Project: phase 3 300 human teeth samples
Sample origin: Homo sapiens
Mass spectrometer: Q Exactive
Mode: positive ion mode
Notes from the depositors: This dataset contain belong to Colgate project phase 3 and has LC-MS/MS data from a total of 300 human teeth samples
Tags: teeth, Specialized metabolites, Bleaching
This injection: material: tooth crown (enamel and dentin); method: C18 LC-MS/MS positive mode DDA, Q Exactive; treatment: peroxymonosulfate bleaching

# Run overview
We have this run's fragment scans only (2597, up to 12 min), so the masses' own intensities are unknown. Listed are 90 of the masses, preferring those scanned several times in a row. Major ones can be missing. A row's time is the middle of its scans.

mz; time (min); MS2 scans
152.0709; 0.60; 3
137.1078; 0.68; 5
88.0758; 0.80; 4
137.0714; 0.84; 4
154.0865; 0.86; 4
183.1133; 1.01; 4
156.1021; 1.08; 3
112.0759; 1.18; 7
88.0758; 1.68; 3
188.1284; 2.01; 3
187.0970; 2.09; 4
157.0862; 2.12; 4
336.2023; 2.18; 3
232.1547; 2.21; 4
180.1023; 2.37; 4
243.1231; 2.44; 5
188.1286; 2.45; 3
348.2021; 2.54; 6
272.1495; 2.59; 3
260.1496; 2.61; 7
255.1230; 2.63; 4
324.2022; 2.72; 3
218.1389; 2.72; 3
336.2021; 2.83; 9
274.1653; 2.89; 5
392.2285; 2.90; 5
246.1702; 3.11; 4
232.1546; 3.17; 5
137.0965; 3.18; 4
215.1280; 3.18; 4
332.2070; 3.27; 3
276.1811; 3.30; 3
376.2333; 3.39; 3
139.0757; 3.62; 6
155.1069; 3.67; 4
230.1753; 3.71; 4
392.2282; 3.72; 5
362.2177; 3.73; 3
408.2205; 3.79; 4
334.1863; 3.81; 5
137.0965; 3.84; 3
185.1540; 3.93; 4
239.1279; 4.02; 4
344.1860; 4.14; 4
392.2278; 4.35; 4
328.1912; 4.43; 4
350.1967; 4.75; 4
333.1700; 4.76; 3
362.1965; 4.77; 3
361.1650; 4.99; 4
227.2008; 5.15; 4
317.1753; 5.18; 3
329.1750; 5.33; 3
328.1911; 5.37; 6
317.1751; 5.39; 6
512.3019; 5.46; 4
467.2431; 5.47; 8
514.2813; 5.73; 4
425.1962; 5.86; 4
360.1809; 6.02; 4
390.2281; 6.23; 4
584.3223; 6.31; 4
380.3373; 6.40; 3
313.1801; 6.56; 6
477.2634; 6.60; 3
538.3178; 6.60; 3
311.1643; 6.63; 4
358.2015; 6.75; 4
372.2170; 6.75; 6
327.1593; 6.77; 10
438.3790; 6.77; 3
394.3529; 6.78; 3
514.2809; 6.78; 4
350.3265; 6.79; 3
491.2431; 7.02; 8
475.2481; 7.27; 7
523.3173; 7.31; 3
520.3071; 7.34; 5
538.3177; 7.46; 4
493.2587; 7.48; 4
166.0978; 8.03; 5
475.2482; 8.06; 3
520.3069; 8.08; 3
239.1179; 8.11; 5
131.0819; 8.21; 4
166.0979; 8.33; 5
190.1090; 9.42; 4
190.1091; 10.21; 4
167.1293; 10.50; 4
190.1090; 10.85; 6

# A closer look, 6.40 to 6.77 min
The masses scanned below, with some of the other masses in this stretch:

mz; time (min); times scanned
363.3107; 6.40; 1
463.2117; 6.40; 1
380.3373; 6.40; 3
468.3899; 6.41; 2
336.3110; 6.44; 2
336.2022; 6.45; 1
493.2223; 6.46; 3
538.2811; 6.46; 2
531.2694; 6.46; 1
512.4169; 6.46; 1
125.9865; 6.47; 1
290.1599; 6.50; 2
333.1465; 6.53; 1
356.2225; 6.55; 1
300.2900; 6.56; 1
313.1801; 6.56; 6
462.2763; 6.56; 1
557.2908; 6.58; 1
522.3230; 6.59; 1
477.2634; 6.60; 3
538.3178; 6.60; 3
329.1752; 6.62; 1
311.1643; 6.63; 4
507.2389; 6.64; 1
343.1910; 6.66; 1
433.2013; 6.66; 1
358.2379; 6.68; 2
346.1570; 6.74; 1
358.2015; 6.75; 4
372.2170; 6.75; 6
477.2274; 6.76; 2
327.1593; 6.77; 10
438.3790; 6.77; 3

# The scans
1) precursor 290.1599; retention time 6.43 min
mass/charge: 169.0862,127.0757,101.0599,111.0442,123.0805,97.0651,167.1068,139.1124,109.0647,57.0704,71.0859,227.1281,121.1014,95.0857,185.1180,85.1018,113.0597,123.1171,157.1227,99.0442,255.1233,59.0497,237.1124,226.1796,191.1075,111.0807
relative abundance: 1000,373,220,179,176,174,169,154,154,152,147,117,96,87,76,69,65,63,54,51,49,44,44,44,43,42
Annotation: Ion C13H24NO6+, likely [M+NH4]+ of C13H20O6; structure open.
Peaks:
  255.1233 C13H19O5+
  237.1124 C13H17O4+
  227.1281 C12H19O4+
  191.1075 C12H15O2+
  185.1180 C10H17O3+
  169.0862 C9H13O3+
  167.1068 C10H15O2+
  157.1227 C9H17O2+
  139.1124 C9H15O+
  127.0757 C7H11O2+
  123.1171 C9H15+
  121.1014 C9H13+
  113.0597 C6H9O2+
  111.0807 C7H11O+
  111.0442 C6H7O2+
  109.0647 C7H9O+
  101.0599 C5H9O2+
  99.0442 C5H7O2+
  97.0651 C6H9O+
  95.0857 C7H11+
  85.1018 C6H13+
  71.0859 C5H11+
  59.0497 C3H7O+
  57.0704 C4H9+
Chance of each structure for C13H20O6 [M+NH4]+:
  6,8-dioxotridecanedioic acid, O=C(O)CCCCC(=O)CC(=O)CCCCC(=O)O: 0.05
  CCC1CC(=O)OC(C)CC(=O)OC(C)CC(=O)O1: 0.03
  CC(C)(CC(=O)CC(=O)CC(C)(C)C(=O)O)C(=O)O (in silico): 0.03
  none of these: 0.89

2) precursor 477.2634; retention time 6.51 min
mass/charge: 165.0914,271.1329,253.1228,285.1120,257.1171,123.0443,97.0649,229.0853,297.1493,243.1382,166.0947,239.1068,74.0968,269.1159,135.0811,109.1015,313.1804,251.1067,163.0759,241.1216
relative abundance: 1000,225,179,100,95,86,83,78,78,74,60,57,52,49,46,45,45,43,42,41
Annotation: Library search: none. Formula candidates: C22H41N2O7S+ 0.18. Low-mass fragments fit 123.0443 C7H7O2+, 97.0649 C6H9O+, 74.0968 C4H12N+.

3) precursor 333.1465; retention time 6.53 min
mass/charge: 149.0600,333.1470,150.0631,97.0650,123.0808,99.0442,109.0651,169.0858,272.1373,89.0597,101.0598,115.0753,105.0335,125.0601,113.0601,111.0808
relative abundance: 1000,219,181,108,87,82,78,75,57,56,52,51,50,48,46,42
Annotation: Ion C20H22NaO3+, likely [M+Na]+ of C20H22O3; structure open. Another ion of the same compound would help confirm this.
Peaks:
  333.1470 C20H22NaO3+ (precursor)
  169.0858 C9H13O3+
  149.0600 C9H9O2+
  125.0601 C7H9O2+
  115.0753 C6H11O2+
  113.0601 C6H9O2+
  111.0808 C7H11O+
  109.0651 C7H9O+
  105.0335 C7H5O+
  101.0598 C5H9O2+
  99.0442 C5H7O2+
  97.0650 C6H9O+

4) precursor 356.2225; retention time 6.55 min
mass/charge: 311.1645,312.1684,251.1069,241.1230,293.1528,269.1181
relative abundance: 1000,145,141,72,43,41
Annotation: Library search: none. Formula candidates: C22H30NO3+ 0.63. If right, neutral C22H29NO3, [M+H]+. Assuming C22H30NO3+: assigned product ions: 311.1645 C20H23O3+, 269.1181 C17H17O3+, 241.1230 C16H17O2+. Mass differences fit C2H7N to 311.1645.

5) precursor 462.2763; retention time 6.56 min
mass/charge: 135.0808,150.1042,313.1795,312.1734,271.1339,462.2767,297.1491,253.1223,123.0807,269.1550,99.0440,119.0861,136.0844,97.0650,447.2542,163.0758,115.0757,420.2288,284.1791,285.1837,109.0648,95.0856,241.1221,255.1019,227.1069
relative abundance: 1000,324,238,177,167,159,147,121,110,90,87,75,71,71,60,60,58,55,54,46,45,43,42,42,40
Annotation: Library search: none. Formula candidates: C28H36N3O3+ 0.22. Low-mass fragments fit 135.0808 C9H11O+, 119.0861 C9H11+, 115.0757 C6H11O2+, 99.0440 C5H7O2+, 97.0650 C6H9O+.

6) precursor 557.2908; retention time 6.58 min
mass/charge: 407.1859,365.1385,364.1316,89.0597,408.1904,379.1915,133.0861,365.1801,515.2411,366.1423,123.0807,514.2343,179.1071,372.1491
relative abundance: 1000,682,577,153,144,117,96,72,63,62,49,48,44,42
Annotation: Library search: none. No formula scored well. Low-mass fragments fit 133.0861 C6H13O3+, 89.0597 C4H9O2+. Possible markers: 89.0597 (polyethylene glycol unit).

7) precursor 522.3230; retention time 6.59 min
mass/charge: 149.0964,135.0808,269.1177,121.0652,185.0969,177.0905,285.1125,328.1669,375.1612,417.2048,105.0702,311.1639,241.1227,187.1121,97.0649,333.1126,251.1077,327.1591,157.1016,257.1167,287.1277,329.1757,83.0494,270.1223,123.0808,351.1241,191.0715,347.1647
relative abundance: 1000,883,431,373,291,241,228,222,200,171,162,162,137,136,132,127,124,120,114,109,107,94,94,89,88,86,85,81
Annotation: Tentative composition C32H44NO5+.
Peaks:
  351.1241 C21H19O5+
  347.1647 C23H23O3+
  329.1757 C20H25O4+
  328.1669 C20H24O4+•
  327.1591 C20H23O4+
  311.1639 C20H23O3+
  287.1277 C17H19O4+
  285.1125 C17H17O4+
  269.1177 C17H17O3+
  257.1167 C16H17O3+
  251.1077 C17H15O2+
  241.1227 C16H17O2+
  191.0715 C11H11O3+
  187.1121 C13H15O+
  185.0969 C13H13O+
  177.0905 C11H13O2+
  157.1016 C12H13+
  149.0964 C10H13O+
  135.0808 C9H11O+
  121.0652 C8H9O+
  105.0702 C8H9+
  97.0649 C6H9O+
  83.0494 C5H7O+

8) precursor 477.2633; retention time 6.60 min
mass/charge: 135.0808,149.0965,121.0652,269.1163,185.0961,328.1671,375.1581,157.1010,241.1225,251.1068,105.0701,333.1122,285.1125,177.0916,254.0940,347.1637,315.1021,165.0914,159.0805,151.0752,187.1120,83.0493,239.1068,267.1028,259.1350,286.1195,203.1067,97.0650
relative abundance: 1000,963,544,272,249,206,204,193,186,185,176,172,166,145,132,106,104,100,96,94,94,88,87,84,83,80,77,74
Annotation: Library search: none. Formula candidates: C22H41N2O7S+ 0.14. Low-mass fragments fit 157.1010 C12H13+, 149.0965 C10H13O+, 135.0808 C9H11O+, 121.0652 C8H9O+, 105.0701 C8H9+, 97.0650 C6H9O+, 83.0493 C5H7O+.

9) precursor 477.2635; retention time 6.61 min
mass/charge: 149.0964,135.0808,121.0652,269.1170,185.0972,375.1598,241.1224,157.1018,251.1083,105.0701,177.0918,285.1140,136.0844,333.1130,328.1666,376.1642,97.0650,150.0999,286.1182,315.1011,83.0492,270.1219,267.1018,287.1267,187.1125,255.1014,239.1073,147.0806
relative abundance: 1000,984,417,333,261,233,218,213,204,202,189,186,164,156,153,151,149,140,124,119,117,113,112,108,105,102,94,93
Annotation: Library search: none. No formula scored well. Low-mass fragments fit 157.1018 C12H13+, 149.0964 C10H13O+, 135.0808 C9H11O+, 121.0652 C8H9O+, 105.0701 C8H9+, 97.0650 C6H9O+, 83.0492 C5H7O+.

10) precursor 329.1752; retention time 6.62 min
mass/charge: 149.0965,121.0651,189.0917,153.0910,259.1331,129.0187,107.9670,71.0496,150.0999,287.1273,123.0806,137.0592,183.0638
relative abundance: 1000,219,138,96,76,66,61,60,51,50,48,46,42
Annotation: Ion C20H25O4+, likely [M+H]+ of C20H24O4; structure open.
Peaks:
  287.1273 C17H19O4+
  259.1331 C16H19O3+
  189.0917 C12H13O2+
  153.0910 C9H13O2+
  149.0965 C10H13O+
  137.0592 C8H9O2+
  129.0187 C5H5O4+
  121.0651 C8H9O+
  71.0496 C4H7O+
Chance of each structure for C20H24O4 [M+H]+:
  Sobetirome, Cc1cc(OCC(=O)O)cc(C)c1Cc1ccc(O)c(C(C)C)c1: 0.38
  none of these: 0.62

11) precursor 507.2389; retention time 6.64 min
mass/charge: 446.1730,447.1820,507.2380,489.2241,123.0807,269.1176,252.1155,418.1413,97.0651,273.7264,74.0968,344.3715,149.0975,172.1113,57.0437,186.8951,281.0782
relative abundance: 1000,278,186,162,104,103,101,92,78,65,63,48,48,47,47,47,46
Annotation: Ion C30H35O7+, likely [M+H]+ of C30H34O7; structure open. A better scan would help confirm this.
Peaks:
  507.2380 C30H35O7+ (precursor)
  447.1820 C27H27O6+
  446.1730 C27H26O6+•
  269.1176 C17H17O3+
  252.1155 C17H16O2+•
  97.0651 C6H9O+

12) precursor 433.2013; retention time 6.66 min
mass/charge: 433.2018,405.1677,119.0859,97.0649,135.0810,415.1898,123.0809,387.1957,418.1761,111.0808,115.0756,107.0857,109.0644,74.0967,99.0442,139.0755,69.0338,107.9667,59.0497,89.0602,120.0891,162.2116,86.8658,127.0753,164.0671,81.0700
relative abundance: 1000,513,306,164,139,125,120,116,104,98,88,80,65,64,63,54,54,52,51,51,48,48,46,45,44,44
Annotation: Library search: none. No formula scored well. Mass differences fit CH2O2 to 387.1957. Low-mass fragments fit 135.0810 C9H11O+, 127.0753 C7H11O2+, 119.0859 C9H11+, 115.0756 C6H11O2+, 111.0808 C7H11O+, 107.0857 C8H11+, 99.0442 C5H7O2+, 97.0649 C6H9O+, 89.0602 C4H9O2+, 81.0700 C6H9+, 74.0967 C4H12N+, 69.0338 C4H5O+, 59.0497 C3H7O+.

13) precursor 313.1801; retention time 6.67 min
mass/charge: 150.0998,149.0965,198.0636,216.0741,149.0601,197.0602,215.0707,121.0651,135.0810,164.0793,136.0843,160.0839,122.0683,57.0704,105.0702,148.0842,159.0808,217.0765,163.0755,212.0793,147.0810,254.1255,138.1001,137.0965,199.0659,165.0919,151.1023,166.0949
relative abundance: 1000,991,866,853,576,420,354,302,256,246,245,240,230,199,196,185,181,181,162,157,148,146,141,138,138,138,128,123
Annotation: Tentative composition C20H25O3+. Some main peaks are unassigned, so the spectrum may be mixed.

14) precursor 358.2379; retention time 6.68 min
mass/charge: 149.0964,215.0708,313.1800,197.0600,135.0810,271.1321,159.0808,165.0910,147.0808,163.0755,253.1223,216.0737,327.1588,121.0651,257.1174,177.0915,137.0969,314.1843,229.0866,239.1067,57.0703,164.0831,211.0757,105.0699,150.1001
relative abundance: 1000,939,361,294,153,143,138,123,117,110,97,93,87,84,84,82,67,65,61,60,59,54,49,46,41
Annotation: Tentative composition C22H32NO3+.
Peaks:
  313.1800 C20H25O3+
  257.1174 C16H17O3+
  229.0866 C14H13O3+
  215.0708 C13H11O3+
  177.0915 C11H13O2+
  165.0910 C10H13O2+
  163.0755 C10H11O2+
  159.0808 C11H11O+
  149.0964 C10H13O+
  147.0808 C10H11O+
  137.0969 C9H13O+
  135.0810 C9H11O+
  121.0651 C8H9O+
  105.0699 C8H9+
  57.0703 C4H9+

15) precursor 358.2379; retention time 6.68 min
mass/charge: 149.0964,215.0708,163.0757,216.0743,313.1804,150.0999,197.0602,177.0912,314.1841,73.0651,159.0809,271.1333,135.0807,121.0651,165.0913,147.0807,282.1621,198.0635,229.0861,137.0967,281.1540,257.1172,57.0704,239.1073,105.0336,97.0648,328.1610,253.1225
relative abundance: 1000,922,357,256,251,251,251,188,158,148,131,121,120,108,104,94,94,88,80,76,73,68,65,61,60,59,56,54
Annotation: Tentative composition C22H32NO3+.
Peaks:
  313.1804 C20H25O3+
  281.1540 C19H21O2+
  271.1333 C17H19O3+
  257.1172 C16H17O3+
  229.0861 C14H13O3+
  215.0708 C13H11O3+
  177.0912 C11H13O2+
  165.0913 C10H13O2+
  163.0757 C10H11O2+
  159.0809 C11H11O+
  149.0964 C10H13O+
  147.0807 C10H11O+
  137.0967 C9H13O+
  135.0807 C9H11O+
  121.0651 C8H9O+
  105.0336 C7H5O+
  97.0648 C6H9O+
  73.0651 C4H9O+
  57.0704 C4H9+

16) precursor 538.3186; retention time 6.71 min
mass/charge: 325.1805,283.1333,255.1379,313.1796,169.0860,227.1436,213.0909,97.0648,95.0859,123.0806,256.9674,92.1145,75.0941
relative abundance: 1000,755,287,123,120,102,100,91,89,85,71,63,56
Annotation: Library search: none. Formula candidates: C32H44NO6+ 0.16. Low-mass fragments fit 97.0648 C6H9O+, 95.0859 C7H11+.

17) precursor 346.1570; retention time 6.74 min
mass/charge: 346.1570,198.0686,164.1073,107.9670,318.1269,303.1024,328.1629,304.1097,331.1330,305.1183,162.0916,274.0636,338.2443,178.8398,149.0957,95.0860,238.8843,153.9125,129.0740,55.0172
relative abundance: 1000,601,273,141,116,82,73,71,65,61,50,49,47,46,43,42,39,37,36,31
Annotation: Ion C20H25ClNO2+, likely [M+H]+ of C20H24ClNO2; structure open. A better scan would help confirm this.
Peaks:
  346.1570 C20H25ClNO2+ (precursor)
  331.1330 C19H22ClNO2+•
  318.1269 C18H21ClNO2+
  305.1183 C17H20ClNO2+•
  304.1097 C17H19ClNO2+
  303.1024 C17H18ClNO2+•
  274.0636 C15H13ClNO2+
  198.0686 C10H13ClNO+
  164.1073 C10H14NO+
  162.0916 C10H12NO+
  149.0957 C10H13O+
  95.0860 C7H11+
  55.0172 C3H3O+

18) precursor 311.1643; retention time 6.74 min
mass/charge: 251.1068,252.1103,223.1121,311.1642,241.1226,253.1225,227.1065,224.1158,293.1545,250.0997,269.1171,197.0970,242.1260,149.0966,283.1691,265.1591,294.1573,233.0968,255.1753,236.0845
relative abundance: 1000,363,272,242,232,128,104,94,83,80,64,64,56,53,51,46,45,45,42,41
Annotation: Ion C20H23O3+, likely [M+H]+ of C20H22O3; structure open.
Peaks:
  311.1642 C20H23O3+ (precursor)
  293.1545 C20H21O2+
  283.1691 C19H23O2+
  269.1171 C17H17O3+
  265.1591 C19H21O+
  255.1753 C18H23O+
  253.1225 C17H17O2+
  251.1068 C17H15O2+
  241.1226 C16H17O2+
  233.0968 C17H13O+
  227.1065 C15H15O2+
  223.1121 C16H15O+
  197.0970 C14H13O+
  149.0966 C10H13O+
Chance of each structure for C20H22O3 [M+H]+:
  3,6-dihydroxy-1,1,10-trimethyl-7-propan-2-ylanthracen-2-one, Cc1c2c(cc3cc(C(C)C)c(O)cc13)C(C)(C)C(=O)C(O)=C2: 0.12
  CC(C)C1=CC2=CC=C3C(C)(C)C(=O)C=CC3(C)C2=C(O)C1=O (in silico): 0.03
  none of these: 0.85

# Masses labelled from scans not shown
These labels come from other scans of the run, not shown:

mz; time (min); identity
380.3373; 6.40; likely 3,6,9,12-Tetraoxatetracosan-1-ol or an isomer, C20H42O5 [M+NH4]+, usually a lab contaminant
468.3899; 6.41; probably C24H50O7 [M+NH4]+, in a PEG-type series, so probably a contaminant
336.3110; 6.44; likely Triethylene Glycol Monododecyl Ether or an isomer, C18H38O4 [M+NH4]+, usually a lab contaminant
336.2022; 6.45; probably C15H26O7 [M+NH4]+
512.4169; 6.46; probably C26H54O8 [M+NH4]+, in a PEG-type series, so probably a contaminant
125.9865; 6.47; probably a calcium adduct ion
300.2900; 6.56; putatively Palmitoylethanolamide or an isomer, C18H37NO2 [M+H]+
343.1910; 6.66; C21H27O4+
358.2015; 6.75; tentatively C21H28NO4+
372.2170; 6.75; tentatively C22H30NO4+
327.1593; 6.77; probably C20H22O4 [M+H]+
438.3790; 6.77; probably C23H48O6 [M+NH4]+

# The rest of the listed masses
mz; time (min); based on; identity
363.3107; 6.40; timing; probably [M+H]+ of the molecule that gives 380.3373 (likely 3,6,9,12-Tetraoxatetracosan-1-ol or an isomer), usually a lab contaminant
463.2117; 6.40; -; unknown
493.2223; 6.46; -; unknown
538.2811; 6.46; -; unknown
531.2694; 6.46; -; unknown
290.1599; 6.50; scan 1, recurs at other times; probably C13H20O6 [M+NH4]+ (perhaps background, or a peak's tail)
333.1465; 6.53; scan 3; probably C20H22O3 [M+Na]+
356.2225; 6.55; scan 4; unknown
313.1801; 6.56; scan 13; tentatively C20H25O3+ (the spectrum may be mixed)
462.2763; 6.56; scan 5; unknown
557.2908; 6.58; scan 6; unknown
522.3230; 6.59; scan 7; tentatively C32H44NO5+
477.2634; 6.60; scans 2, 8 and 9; unknown
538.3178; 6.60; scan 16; unknown
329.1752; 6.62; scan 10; probably C20H24O4 [M+H]+
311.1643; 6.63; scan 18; probably C20H22O3 [M+H]+
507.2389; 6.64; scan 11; probably C30H34O7 [M+H]+
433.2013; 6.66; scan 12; unknown
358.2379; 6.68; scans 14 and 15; tentatively C22H32NO3+
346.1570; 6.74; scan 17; probably C20H24ClNO2 [M+H]+
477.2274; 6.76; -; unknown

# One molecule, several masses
- At 6.40 min, 2 masses probably come from one molecule, likely 3,6,9,12-Tetraoxatetracosan-1-ol or an isomer (C20H42O5), usually a lab contaminant: 380.3373 [M+NH4]+ and 363.3107 [M+H]+.